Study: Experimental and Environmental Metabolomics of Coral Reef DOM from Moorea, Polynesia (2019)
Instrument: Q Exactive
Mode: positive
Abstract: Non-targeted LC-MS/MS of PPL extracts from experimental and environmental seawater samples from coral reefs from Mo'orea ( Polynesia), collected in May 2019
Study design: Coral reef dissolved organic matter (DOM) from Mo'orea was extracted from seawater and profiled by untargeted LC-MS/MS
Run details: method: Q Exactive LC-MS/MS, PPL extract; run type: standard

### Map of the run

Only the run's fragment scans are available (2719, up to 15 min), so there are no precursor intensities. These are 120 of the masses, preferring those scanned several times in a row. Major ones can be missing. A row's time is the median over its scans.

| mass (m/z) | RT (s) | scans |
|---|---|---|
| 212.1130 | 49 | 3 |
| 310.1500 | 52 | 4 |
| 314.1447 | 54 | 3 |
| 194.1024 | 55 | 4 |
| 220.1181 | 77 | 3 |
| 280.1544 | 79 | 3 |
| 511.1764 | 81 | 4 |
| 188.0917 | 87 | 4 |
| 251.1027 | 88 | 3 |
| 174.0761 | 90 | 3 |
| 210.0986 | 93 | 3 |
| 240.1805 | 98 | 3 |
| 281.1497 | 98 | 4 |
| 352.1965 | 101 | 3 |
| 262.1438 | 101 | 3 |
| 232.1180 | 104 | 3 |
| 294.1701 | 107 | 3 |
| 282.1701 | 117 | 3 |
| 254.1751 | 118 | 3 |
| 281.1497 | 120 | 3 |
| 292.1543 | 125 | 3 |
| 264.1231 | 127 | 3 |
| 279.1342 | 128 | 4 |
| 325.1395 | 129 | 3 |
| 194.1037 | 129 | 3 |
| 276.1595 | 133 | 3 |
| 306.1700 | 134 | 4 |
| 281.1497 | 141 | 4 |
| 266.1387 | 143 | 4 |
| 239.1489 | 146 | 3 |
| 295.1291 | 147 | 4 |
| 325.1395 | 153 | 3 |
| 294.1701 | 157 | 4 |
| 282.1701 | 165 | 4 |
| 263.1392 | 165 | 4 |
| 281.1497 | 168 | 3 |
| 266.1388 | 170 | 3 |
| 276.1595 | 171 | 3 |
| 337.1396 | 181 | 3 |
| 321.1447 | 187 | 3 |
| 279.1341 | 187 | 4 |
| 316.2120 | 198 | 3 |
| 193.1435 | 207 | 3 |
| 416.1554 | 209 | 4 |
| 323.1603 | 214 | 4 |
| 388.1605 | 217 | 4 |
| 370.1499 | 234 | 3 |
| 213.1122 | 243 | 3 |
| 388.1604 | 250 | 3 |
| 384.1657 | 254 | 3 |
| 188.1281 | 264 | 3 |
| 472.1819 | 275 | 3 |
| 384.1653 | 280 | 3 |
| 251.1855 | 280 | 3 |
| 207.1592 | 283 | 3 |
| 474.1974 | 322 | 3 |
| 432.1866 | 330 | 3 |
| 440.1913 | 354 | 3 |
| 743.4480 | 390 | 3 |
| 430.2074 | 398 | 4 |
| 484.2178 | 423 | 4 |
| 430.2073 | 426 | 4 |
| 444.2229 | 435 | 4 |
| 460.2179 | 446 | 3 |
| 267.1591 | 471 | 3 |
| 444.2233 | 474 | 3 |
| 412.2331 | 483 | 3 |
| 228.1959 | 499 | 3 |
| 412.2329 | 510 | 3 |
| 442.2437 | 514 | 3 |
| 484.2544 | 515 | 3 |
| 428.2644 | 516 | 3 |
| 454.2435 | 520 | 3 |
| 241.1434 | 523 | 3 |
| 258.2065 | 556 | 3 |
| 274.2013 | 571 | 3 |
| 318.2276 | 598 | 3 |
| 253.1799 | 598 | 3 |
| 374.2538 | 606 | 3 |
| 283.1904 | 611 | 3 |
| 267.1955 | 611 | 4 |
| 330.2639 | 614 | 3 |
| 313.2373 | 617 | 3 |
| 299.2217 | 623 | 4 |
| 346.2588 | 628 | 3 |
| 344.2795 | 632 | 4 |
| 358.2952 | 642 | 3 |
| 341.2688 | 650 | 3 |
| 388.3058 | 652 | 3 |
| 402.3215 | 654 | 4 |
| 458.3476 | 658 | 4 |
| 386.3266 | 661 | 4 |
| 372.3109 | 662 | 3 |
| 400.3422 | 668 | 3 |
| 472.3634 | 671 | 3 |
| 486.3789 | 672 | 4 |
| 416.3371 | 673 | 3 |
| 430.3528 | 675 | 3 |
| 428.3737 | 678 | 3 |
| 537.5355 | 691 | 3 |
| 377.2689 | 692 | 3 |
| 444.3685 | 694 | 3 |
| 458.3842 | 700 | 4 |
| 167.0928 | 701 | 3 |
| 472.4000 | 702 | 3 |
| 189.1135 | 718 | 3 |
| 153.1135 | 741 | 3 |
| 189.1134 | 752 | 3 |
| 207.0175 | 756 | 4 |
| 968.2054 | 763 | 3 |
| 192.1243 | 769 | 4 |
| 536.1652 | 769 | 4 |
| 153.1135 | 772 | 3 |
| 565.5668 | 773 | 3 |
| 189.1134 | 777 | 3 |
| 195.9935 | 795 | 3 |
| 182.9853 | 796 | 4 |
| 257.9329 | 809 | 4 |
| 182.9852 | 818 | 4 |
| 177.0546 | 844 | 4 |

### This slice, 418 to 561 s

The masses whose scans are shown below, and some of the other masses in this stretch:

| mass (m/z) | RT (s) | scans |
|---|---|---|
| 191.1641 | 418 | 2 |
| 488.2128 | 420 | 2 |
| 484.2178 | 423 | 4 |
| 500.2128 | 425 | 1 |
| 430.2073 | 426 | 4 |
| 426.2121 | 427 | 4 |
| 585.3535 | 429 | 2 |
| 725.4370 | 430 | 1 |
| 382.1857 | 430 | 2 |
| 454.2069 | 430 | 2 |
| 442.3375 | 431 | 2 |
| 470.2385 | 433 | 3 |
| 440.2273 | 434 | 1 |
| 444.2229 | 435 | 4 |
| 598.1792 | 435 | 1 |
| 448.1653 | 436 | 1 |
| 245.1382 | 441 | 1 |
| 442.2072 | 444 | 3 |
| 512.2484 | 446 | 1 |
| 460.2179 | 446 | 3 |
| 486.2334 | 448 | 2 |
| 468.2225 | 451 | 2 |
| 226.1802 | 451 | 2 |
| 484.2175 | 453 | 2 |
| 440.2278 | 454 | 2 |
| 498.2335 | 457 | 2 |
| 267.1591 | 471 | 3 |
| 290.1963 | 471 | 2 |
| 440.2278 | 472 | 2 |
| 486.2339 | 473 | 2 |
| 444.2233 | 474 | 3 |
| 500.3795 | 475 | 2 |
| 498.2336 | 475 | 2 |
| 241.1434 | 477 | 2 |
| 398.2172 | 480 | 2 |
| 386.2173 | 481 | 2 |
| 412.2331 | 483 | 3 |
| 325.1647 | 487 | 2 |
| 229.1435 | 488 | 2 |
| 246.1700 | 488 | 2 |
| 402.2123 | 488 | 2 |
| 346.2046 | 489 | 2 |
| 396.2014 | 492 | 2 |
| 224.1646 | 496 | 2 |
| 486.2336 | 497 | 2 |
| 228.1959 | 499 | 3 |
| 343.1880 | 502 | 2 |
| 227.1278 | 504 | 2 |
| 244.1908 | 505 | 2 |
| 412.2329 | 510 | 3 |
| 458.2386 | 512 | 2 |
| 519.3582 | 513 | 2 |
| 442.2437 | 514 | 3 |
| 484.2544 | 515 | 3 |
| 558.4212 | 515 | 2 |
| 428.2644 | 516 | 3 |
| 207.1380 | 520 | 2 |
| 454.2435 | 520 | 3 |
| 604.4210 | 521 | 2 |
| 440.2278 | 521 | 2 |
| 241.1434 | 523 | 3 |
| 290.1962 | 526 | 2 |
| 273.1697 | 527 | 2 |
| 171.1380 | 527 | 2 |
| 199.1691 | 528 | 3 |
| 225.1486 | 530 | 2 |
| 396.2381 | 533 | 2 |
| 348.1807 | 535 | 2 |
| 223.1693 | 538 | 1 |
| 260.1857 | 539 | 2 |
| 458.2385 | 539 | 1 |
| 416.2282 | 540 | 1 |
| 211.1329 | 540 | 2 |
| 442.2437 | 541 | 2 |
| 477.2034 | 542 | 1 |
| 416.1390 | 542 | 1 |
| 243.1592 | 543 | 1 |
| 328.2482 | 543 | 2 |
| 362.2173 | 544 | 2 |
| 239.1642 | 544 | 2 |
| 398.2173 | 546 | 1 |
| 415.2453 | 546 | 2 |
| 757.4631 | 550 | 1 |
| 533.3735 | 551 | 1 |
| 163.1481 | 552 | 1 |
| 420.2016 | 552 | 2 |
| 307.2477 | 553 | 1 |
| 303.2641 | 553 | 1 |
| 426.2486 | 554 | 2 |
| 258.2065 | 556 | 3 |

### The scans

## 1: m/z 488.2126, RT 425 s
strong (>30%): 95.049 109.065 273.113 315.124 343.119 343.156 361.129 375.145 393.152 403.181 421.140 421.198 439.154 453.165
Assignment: The ion is C22H34NO11+.

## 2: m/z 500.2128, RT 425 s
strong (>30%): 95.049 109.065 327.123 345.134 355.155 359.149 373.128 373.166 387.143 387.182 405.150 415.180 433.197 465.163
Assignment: Tentative composition C23H34NO11+. (p = 0.57).
Peak formulas, by exact mass:
  387.182 C22H27O6+
  387.143 C21H23O7+
  373.128 C20H21O7+
  359.149 C20H23O6+
  355.155 C21H23O5+
  109.065 C7H9O+
  95.049 C6H7O+
Candidates for C23H30O11 [M+NH4]+, with the chance of each:
  COC(=O)C12OCC34C(CC5C(C)CC(=O)C(O)C5(C)C3C(O)C1O)OC(=O)C(OC(C)=O)C24, p=20%
  COC(=O)C12OCC34C(CC5C(C)=CC(O)C(O)C5(C)C3C(O)C1O)OC(=O)C(OC(C)=O)C24, p=3%
  other, p=77%

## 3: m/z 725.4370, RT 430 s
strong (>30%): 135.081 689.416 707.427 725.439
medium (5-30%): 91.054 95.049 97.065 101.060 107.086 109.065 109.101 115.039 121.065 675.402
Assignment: Candidate ion formulas, none certain: C44H62NaO7+, score 0.39. Precursor loses H2O to 707.427, 2 H2O to 689.416. Fragments with one fitting formula: 135.081 C9H11O+, 121.065 C8H9O+, 115.039 C5H7O3+, 109.101 C8H13+, 109.065 C7H9O+, 107.086 C8H11+, 101.060 C5H9O2+, 97.065 C6H9O+, 95.049 C6H7O+, 91.054 C7H7+.

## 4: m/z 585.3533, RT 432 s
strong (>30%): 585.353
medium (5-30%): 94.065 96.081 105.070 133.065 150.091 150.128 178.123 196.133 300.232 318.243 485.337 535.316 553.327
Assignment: Ion C33H49N2O7+, likely [M+H]+ of C33H48N2O7; structure open. (p = 0.85).
Peak formulas, by exact mass:
  585.353 C33H49N2O7+ (precursor)
  553.327 C32H45N2O6+ (CH4O lost)
  535.316 C32H43N2O5+
  485.337 C29H45N2O4+
  318.243 C20H32NO2+
  300.232 C20H30NO+
  196.133 C11H18NO2+
  178.123 C11H16NO+
  150.128 C10H16N+
  150.091 C9H12NO+
  133.065 C9H9O+
  105.070 C8H9+
  96.081 C6H10N+
  94.065 C6H8N+

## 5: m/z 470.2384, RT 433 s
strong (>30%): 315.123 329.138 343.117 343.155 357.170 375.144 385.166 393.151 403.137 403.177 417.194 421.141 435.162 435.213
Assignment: Ion C23H36NO9+, likely [M+NH4]+ of C23H32O9; structure open.

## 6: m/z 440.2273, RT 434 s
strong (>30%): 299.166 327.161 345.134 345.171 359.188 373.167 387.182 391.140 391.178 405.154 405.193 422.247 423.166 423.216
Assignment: Ion C22H34NO8+, likely [M+NH4]+ of C22H30O8; structure open.

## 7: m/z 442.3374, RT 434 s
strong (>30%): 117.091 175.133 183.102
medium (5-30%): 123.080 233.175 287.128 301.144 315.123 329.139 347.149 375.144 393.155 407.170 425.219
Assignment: Likely PPG (7), CC(O)COC(C)COC(C)COC(C)COC(C)COC(C)COC(C)CO or a close isomer (C21H44O8, [M+NH4]+). Some main peaks are unassigned, so the spectrum may be mixed.

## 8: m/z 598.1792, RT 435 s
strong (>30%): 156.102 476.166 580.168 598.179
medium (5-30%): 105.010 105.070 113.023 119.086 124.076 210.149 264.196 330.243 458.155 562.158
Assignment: Candidate ion formulas, none certain: C27H33KN3O10+, score 0.21. Precursor loses H2O to 580.168, 2 H2O to 562.158. Fragments with one fitting formula: 156.102 C8H14NO2+, 124.076 C7H10NO+, 119.086 C9H11+, 113.023 C5H5O3+, 105.070 C8H9+.

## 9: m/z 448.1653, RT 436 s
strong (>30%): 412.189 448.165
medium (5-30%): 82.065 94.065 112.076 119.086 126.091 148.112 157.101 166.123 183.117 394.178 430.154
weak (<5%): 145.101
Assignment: Candidate ion formulas, none certain: C21H32Cl2NO5+, score 0.13. Precursor loses HCl to 412.189. Fragments with one fitting formula: 166.123 C10H16NO+, 157.101 C12H13+, 148.112 C10H14N+, 145.101 C11H13+, 126.091 C7H12NO+, 119.086 C9H11+, 112.076 C6H10NO+, 94.065 C6H8N+, 82.065 C5H8N+.

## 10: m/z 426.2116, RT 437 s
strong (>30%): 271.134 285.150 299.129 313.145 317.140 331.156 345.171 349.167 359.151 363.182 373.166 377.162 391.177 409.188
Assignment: Ion C21H32NO8+, likely [M+NH4]+ of C21H28O8; structure open.

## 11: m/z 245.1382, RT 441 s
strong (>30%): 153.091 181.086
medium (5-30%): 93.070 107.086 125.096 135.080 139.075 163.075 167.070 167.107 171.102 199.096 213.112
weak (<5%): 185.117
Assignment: Tentatively dimethyl 4-oxodecanedioate, COC(=O)CCCCCC(=O)CCC(=O)OC or a related isomer (C12H20O5, [M+H]+). (p = 0.52).
Peak formulas, by exact mass:
  213.112 C11H17O4+ (CH4O lost)
  199.096 C10H15O4+ (C2H6O lost)
  185.117 C10H17O3+ (C2H4O2 lost)
  181.086 C10H13O3+
  171.102 C9H15O3+ (C3H6O2 lost)
  167.107 C10H15O2+ (C2H6O3 lost)
  167.070 C9H11O3+
  163.075 C10H11O2+
  153.091 C9H13O2+ (C3H8O3 lost)
  139.075 C8H11O2+
  135.080 C9H11O+
  125.096 C8H13O+
  107.086 C8H11+
  93.070 C7H9+
Candidates for C12H20O5 [M+H]+, with the chance of each:
  dimethyl 4-oxodecanedioate, COC(=O)CCCCCC(=O)CCC(=O)OC, p=38%
  dimethyl 5-oxodecanedioate, COC(=O)CCCCC(=O)CCCC(=O)OC, p=4%
  dimethyl 2-(3-oxobutyl)hexanedioate, COC(=O)CCCC(CCC(C)=O)C(=O)OC, p=3%
  other, p=55%

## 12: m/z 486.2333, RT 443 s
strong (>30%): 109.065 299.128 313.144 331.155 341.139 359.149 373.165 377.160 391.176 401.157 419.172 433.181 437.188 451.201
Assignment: Ion C23H36NO10+, likely [M+NH4]+ of C23H32O10; structure open.

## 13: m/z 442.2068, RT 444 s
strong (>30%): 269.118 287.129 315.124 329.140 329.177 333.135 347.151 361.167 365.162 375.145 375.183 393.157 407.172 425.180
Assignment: The ion is C21H32NO9+.

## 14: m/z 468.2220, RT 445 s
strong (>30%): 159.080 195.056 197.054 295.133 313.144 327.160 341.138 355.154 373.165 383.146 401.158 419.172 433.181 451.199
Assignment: Ion C23H34NO9+, likely [M+NH4]+ of C23H30O9; structure open. (p = 0.96).
Peak formulas, by exact mass:
  373.165 C21H25O6+
  355.154 C21H23O5+
  341.138 C20H21O5+
  327.160 C20H23O4+
  159.080 C11H11O+

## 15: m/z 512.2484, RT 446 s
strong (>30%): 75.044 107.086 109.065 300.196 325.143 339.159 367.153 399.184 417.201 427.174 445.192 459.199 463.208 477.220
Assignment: The ion is C25H38NO10+. A better scan would help confirm this. (p = 0.96).
Peak formulas, by exact mass:
  417.201 C19H31NO9+•
  367.153 C22H23O5+
  300.196 C19H26NO2+
  109.065 C7H9O+
  107.086 C8H11+
  75.044 C3H7O2+

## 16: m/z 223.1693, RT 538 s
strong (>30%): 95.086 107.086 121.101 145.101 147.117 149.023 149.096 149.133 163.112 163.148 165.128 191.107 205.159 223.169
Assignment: Ion C14H23O2+, likely [M+H]+ of C14H22O2; structure open. (p = 0.87).
Peak formulas, by exact mass:
  223.169 C14H23O2+ (precursor)
  205.159 C14H21O+ (H2O lost)
  165.128 C11H17O+ (C3H6O lost)
  163.148 C12H19+ (C2H4O2 lost)
  163.112 C11H15O+ (C3H8O lost)
  149.133 C11H17+ (C3H6O2 lost)
  149.096 C10H13O+ (C4H10O lost)
  147.117 C11H15+ (C3H8O2 lost)
  145.101 C11H13+
  121.101 C9H13+
  107.086 C8H11+
  95.086 C7H11+

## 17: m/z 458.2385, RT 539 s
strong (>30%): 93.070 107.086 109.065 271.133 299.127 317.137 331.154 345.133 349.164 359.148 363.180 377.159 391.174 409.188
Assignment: Ion C22H36NO9+, likely [M+NH4]+ of C22H32O9; structure open. (p = 0.96).
Peak formulas, by exact mass:
  377.159 C20H25O7+
  363.180 C20H27O6+
  349.164 C19H25O6+
  345.133 C19H21O6+
  331.154 C19H23O5+
  109.065 C7H9O+
  107.086 C8H11+
  93.070 C7H9+

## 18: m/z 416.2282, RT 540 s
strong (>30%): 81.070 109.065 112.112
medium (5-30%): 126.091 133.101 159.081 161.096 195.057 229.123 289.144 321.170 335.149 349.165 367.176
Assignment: Tentative composition C20H34NO8+. A better scan would help confirm this. (p = 0.89).
Peak formulas, by exact mass:
  367.176 C19H27O7+
  349.165 C19H25O6+
  335.149 C18H23O6+
  321.170 C18H25O5+
  289.144 C17H21O4+
  161.096 C11H13O+
  159.081 C11H11O+
  133.101 C10H13+
  109.065 C7H9O+
  81.070 C6H9+

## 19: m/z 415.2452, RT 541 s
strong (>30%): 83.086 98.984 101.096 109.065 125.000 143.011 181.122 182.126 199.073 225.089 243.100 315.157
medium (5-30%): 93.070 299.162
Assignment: Likely bis(2-butoxyethyl) 2-(3-hydroxybutoxy)ethyl phosphate, CCCCOCCOP(=O)(OCCOCCCC)OCCOCCC(C)O or a close isomer (C18H39O8P, [M+H]+). (p = 0.77).
Peak formulas, by exact mass:
  315.157 C12H28O7P+
  299.162 C12H28O6P+
  243.100 C8H20O6P+
  225.089 C8H18O5P+
  199.073 C6H16O5P+
  181.122 C11H17O2+
  143.011 C2H8O5P+
  125.000 C2H6O4P+
  109.065 C7H9O+
  101.096 C6H13O+
  98.984 H4O4P+
  93.070 C7H9+
  83.086 C6H11+

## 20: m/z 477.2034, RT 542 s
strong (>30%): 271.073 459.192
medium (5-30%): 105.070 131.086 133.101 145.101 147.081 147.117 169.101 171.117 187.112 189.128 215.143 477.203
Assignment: Candidate ion formulas, none certain: C25H34O7P+, score 0.77. Top candidate: [M+H]+ of C25H33O7P. If C25H34O7P+: fragments: 459.192 C25H32O6P+, 271.073 C12H16O5P+, 215.143 C15H19O+, 189.128 C13H17O+, 187.112 C13H15O+, 171.117 C13H15+, 169.101 C13H13+, 147.117 C11H15+, 147.081 C10H11O+, 145.101 C11H13+, 133.101 C10H13+, 131.086 C10H11+, 105.070 C8H9+. Precursor loses H2O to 459.192.

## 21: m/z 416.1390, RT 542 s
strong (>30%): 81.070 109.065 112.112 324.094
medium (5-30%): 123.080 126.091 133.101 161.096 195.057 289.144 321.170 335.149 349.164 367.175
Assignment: Tentative composition C20H28Cl2NO4+. (p = 0.53).
Peak formulas, by exact mass:
  289.144 C17H21O4+
  195.057 C11H12ClO+
  161.096 C11H13O+
  133.101 C10H13+
  126.091 C7H12NO+
  123.080 C8H11O+
  112.112 C7H14N+
  109.065 C7H9O+
  81.070 C6H9+

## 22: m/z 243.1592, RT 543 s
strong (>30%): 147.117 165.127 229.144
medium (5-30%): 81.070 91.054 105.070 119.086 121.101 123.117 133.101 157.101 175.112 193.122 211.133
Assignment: Tentatively the lipid FA 12:2;O2 methyl ester (C13H22O4, [M+H]+). (p = 0.55).
Peak formulas, by exact mass:
  229.144 C12H21O4+ (CH2 lost)
  211.133 C12H19O3+ (CH4O lost)
  193.122 C12H17O2+
  175.112 C12H15O+
  165.127 C11H17O+ (C2H6O3 lost)
  157.101 C12H13+
  147.117 C11H15+
  133.101 C10H13+
  123.117 C9H15+
  121.101 C9H13+
  119.086 C9H11+
  105.070 C8H9+
  91.054 C7H7+
  81.070 C6H9+

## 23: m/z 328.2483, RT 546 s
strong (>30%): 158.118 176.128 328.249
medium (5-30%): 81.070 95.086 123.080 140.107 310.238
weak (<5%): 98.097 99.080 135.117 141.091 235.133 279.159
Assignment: [M+H]+ of C18H33NO4; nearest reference CC(C)CC1NC(=O)CCCCCCCC(C)OC(=O)CC1O, or a close isomer.
Peak formulas, by exact mass:
  328.249 C18H34NO4+ (precursor)
  310.238 C18H32NO3+ (H2O lost)
  176.128 C8H18NO3+
  158.118 C8H16NO2+
  140.107 C8H14NO+
  135.117 C10H15+
  123.080 C8H11O+

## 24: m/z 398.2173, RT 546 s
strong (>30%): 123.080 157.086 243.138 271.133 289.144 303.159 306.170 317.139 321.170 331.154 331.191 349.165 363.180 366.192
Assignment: The ion is C20H32NO7+. (p = 1.00).
Peak formulas, by exact mass:
  366.192 C19H28NO6+ (CH4O lost)
  363.180 C20H27O6+ (H2O + NH3 lost)
  349.165 C19H25O6+
  331.154 C19H23O5+
  321.170 C18H25O5+ (C2H7NO2 lost)
  317.139 C18H21O5+
  306.170 C17H24NO4+ (C3H8O3 lost)
  303.159 C18H23O4+
  289.144 C17H21O4+
  271.133 C17H19O3+
  157.086 C8H13O3+
  123.080 C8H11O+

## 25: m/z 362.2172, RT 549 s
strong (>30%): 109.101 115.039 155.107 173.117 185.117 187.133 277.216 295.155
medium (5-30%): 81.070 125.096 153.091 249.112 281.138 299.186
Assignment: Tentative composition C17H32NO7+. (p = 0.62).
Peak formulas, by exact mass:
  299.186 C16H27O5+ (CH5NO2 lost)
  295.155 C16H23O5+
  281.138 C15H21O5+
  249.112 C14H17O4+
  187.133 C10H19O3+
  185.117 C10H17O3+
  173.117 C9H17O3+
  155.107 C9H15O2+
  153.091 C9H13O2+
  125.096 C8H13O+
  115.039 C5H7O3+
  109.101 C8H13+
  81.070 C6H9+

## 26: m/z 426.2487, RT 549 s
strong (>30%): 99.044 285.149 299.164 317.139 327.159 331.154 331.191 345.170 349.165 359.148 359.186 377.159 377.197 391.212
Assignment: Ion C22H36NO7+, likely [M+NH4]+ of C22H32O7; structure open. (p = 0.94).
Peak formulas, by exact mass:
  391.212 C22H31O6+ (H2O + NH3 lost)
  377.197 C21H29O6+
  359.186 C21H27O5+
  349.165 C19H25O6+
  345.170 C20H25O5+
  331.191 C20H27O4+
  331.154 C19H23O5+
  327.159 C20H23O4+
  299.164 C19H23O3+
  99.044 C5H7O2+

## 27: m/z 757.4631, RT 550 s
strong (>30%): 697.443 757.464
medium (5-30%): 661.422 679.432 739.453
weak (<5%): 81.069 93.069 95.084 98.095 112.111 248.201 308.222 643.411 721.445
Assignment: Ion C42H65N2O10+, likely [M+H]+ of C42H64N2O10; structure open. (p = 0.73).
Peak formulas, by exact mass:
  757.464 C42H65N2O10+ (precursor)
  739.453 C42H63N2O9+ (H2O lost)
  697.443 C40H61N2O8+ (C2H4O2 lost)
  679.432 C40H59N2O7+ (C2H6O3 lost)
  661.422 C40H57N2O6+
  643.411 C40H55N2O5+
  248.201 C16H26NO+
Candidates for C42H64N2O10 [M+H]+, with the chance of each:
  CNCCNCC1(O)C2OC(=O)C=C2C2C(CC3(O)C2(C)CCC2C3(O)CC3CC(C(C)C4CCCC4)CCC4C(O)CCC2(C=O)C34OC(C)=O)C1O (in silico), p=5%
  CNCCNCC1(O)C2OC(=O)C=C2C2C(CC3(OC(C)=O)C2(C)CCC2C3(O)CC3CC(C(C)C4CCCC4)CCC4C(O)CCC2(C=O)C34O)C1O (in silico), p=3%
  CNCCNCC1(O)C2OC(=O)C=C2C2C(CC3(O)C2(C)CCC2C3(O)CC3CC(C(C)C4CCCC4)CCC4C(OC(C)=O)CCC2(C=O)C34O)C1O (in silico), p=3%
  other, p=89%

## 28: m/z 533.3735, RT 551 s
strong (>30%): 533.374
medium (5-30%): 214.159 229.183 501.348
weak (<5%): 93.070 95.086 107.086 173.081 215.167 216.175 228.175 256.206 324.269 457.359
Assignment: Candidate ion formulas, none certain: C34H49N2O3+, score 0.59. Top candidate: [M+H]+ of C34H48N2O3. If C34H49N2O3+: assigned ions: 501.348 C33H45N2O2+, 457.359 C32H45N2+, 324.269 C23H34N+, 256.206 C18H26N+, 228.175 C16H22N+, 216.175 C15H22N+, 214.159 C15H20N+, 107.086 C8H11+, 95.086 C7H11+, 93.070 C7H9+. Precursor loses CH4O to 501.348.

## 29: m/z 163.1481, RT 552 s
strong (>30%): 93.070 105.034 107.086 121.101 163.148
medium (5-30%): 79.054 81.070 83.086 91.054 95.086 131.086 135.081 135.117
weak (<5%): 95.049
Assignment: The ion is C12H19+. May be an in-source fragment. (p = 1.00).
Peak formulas, by exact mass:
  163.148 C12H19+ (precursor)
  135.117 C10H15+ (C2H4 lost)
  121.101 C9H13+ (C3H6 lost)
  107.086 C8H11+ (C4H8 lost)
  95.086 C7H11+ (C5H8 lost)
  93.070 C7H9+ (C5H10 lost)
  91.054 C7H7+ (C5H12 lost)
  83.086 C6H11+ (C6H8 lost)
  81.070 C6H9+ (C6H10 lost)
  79.054 C6H7+ (C6H12 lost)

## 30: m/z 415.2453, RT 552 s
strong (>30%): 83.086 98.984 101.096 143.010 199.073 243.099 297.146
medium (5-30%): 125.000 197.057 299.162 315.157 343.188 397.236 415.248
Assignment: Level 2: C18H39O8P | [M+H]+ | CCCCOCCOP(=O)(OCCOCCCC)OCCOCCC(C)O.
Peak formulas, by exact mass:
  415.248 C18H40O8P+ (precursor)
  397.236 C18H38O7P+ (H2O lost)
  343.188 C14H32O7P+ (C4H8O lost)
  315.157 C12H28O7P+ from *OP(=O)(OCCOCCCC)OCCOCCC(C)O
  299.162 C12H28O6P+
  297.146 C12H26O6P+
  243.099 C8H20O6P+
  199.073 C6H16O5P+
  197.057 C6H14O5P+
  143.010 C2H8O5P+
  125.000 C2H6O4P+
  101.096 C6H13O+ from *CCOCCCC
  98.984 H4O4P+
  83.086 C6H11+

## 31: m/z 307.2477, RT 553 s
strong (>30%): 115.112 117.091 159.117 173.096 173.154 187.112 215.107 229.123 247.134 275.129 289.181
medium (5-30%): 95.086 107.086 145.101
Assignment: Ion C16H35O5+, likely [M+H]+ of C16H34O5; structure open.

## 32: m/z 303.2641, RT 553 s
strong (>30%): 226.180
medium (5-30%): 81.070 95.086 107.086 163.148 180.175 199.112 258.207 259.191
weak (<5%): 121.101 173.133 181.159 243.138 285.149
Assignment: Tentative composition C16H35N2O3+. (p = 0.60).
Peak formulas, by exact mass:
  258.207 C14H28NO3+ (C2H7N lost)
  226.180 C13H24NO2+
  163.148 C12H19+
  121.101 C9H13+
  107.086 C8H11+
  95.086 C7H11+
  81.070 C6H9+

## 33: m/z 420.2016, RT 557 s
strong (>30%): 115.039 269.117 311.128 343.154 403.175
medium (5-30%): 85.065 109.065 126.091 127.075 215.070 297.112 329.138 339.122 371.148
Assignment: Ion C22H30NO7+, likely [M+NH4]+ of C22H26O7; structure open. (p = 0.99).
Peak formulas, by exact mass:
  403.175 C22H27O7+ (NH3 lost)
  343.154 C20H23O5+ (C2H7NO2 lost)
  339.122 C20H19O5+
  329.138 C19H21O5+ (C3H9NO2 lost)
  311.128 C19H19O4+
  269.117 C17H17O3+
  215.070 C13H11O3+
  127.075 C7H11O2+
  115.039 C5H7O3+
  109.065 C7H9O+
  85.065 C5H9O+

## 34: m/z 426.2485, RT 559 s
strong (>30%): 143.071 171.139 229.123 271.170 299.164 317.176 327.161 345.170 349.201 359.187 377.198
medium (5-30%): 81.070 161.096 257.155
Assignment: Ion C22H36NO7+, likely [M+NH4]+ of C22H32O7; structure open. (p = 0.97).
Peak formulas, by exact mass:
  349.201 C20H29O5+ (C2H7NO2 lost)
  345.170 C20H25O5+
  299.164 C19H23O3+
  229.123 C15H17O2+
  171.139 C10H19O2+
  161.096 C11H13O+
  143.071 C7H11O3+
  81.070 C6H9+

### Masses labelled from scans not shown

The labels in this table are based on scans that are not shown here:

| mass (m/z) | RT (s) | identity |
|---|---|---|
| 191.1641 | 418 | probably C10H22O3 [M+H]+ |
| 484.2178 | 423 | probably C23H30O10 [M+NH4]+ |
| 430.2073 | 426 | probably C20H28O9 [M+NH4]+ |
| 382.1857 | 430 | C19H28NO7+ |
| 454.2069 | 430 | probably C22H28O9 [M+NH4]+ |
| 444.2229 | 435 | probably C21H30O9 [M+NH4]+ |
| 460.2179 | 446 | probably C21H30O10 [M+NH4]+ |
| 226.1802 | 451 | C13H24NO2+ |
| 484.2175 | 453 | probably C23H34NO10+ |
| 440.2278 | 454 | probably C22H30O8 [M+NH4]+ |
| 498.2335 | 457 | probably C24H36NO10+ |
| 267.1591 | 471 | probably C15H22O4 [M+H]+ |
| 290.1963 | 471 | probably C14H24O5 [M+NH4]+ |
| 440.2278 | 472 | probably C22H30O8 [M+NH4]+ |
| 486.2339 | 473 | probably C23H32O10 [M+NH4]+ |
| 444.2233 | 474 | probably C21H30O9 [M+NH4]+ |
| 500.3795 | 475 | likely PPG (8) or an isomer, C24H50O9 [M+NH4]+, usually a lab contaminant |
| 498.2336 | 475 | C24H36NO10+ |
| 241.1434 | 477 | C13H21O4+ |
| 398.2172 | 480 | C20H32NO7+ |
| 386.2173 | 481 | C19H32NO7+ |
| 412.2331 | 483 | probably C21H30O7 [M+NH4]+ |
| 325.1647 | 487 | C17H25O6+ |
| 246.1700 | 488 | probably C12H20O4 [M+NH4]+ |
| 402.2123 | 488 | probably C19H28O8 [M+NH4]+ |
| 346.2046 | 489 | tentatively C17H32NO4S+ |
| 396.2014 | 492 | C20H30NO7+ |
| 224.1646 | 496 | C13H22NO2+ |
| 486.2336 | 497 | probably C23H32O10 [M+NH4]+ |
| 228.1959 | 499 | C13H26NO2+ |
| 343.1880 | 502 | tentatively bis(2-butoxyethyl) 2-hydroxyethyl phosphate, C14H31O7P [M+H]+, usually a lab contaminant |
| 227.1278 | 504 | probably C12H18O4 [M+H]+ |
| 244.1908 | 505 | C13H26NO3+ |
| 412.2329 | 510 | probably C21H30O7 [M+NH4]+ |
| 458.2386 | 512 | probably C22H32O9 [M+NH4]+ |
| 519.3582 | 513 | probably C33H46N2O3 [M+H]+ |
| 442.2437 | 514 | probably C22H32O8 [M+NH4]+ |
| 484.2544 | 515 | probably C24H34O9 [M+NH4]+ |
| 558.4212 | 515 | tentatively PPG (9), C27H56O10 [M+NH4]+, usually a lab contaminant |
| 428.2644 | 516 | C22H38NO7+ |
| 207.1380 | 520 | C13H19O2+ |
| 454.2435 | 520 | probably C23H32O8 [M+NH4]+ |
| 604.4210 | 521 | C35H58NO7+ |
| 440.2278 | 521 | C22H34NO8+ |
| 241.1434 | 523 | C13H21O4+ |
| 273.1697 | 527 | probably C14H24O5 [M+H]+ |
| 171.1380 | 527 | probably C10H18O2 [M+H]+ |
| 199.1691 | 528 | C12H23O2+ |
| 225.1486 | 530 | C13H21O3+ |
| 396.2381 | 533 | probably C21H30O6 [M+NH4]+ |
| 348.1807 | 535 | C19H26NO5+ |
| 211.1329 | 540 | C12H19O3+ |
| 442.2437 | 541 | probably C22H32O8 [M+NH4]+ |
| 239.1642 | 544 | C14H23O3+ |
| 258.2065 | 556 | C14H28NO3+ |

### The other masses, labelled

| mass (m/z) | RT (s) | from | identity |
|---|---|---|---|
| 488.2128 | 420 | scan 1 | probably C22H34NO11+ |
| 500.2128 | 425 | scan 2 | tentatively C23H34NO11+ |
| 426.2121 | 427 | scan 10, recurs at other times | probably C21H28O8 [M+NH4]+ (perhaps background, or a peak's tail) |
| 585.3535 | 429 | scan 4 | probably C33H48N2O7 [M+H]+ |
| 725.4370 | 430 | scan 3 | not assigned |
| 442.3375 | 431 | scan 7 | likely PPG (7) or an isomer, C21H44O8 [M+NH4]+ (the spectrum may be mixed), usually a lab contaminant |
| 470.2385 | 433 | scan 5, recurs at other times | probably C23H32O9 [M+NH4]+ (perhaps background, or a peak's tail) |
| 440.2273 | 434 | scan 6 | probably C22H30O8 [M+NH4]+ |
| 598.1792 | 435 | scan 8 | not assigned |
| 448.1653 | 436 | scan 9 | not assigned |
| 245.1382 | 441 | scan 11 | tentatively dimethyl 4-oxodecanedioate or an isomer, C12H20O5 [M+H]+ |
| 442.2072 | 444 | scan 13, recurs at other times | probably C21H32NO9+ (perhaps background, or a peak's tail) |
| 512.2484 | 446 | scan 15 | probably C25H38NO10+ |
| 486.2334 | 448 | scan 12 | probably C23H32O10 [M+NH4]+ |
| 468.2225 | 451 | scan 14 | probably C23H30O9 [M+NH4]+ |
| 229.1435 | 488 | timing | probably [M+H]+ of the molecule that gives 246.1700 (C12H20O4) |
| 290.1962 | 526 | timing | probably [M+NH4]+ of the molecule that gives 273.1697 (C14H24O5) |
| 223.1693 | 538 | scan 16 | probably C14H22O2 [M+H]+ |
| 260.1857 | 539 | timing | probably [M+NH4]+ of the molecule that gives 243.1592 (tentatively FA 12:2;O2 methyl ester) |
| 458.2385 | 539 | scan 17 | probably C22H32O9 [M+NH4]+ |
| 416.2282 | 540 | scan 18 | tentatively C20H34NO8+ |
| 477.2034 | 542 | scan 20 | not assigned |
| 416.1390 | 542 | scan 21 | tentatively C20H28Cl2NO4+ |
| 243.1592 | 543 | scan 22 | tentatively FA 12:2;O2 methyl ester, C13H22O4 [M+H]+ |
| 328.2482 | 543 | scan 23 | tentatively CC(C)CC1NC(=O)CCCCCCCC(C)OC(=O)CC1O or an isomer, C18H33NO4 [M+H]+ |
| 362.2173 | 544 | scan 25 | tentatively C17H32NO7+ |
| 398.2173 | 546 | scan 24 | C20H32NO7+ |
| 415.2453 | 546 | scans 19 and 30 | likely bis(2-butoxyethyl) 2-(3-hydroxybutoxy)ethyl phosphate or an isomer, C18H39O8P [M+H]+, usually a lab contaminant |
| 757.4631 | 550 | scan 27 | probably C42H64N2O10 [M+H]+ |
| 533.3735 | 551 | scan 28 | not assigned |
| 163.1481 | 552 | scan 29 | C12H19+ |
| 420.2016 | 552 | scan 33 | probably C22H26O7 [M+NH4]+ |
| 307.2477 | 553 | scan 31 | probably C16H34O5 [M+H]+ |
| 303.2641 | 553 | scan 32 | tentatively C16H35N2O3+ |
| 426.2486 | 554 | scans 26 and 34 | probably C22H32O7 [M+NH4]+ |

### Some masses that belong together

- At 488 s, 2 masses probably come from one molecule, C12H20O4: 246.1700 [M+NH4]+ and 229.1435 [M+H]+.
- At 527 s, 2 masses probably come from one molecule, C14H24O5: 273.1697 [M+H]+ and 290.1962 [M+NH4]+.
- At 543 s, 2 masses probably come from one molecule, tentatively FA 12:2;O2 methyl ester (C13H22O4): 243.1592 [M+H]+ and 260.1857 [M+NH4]+.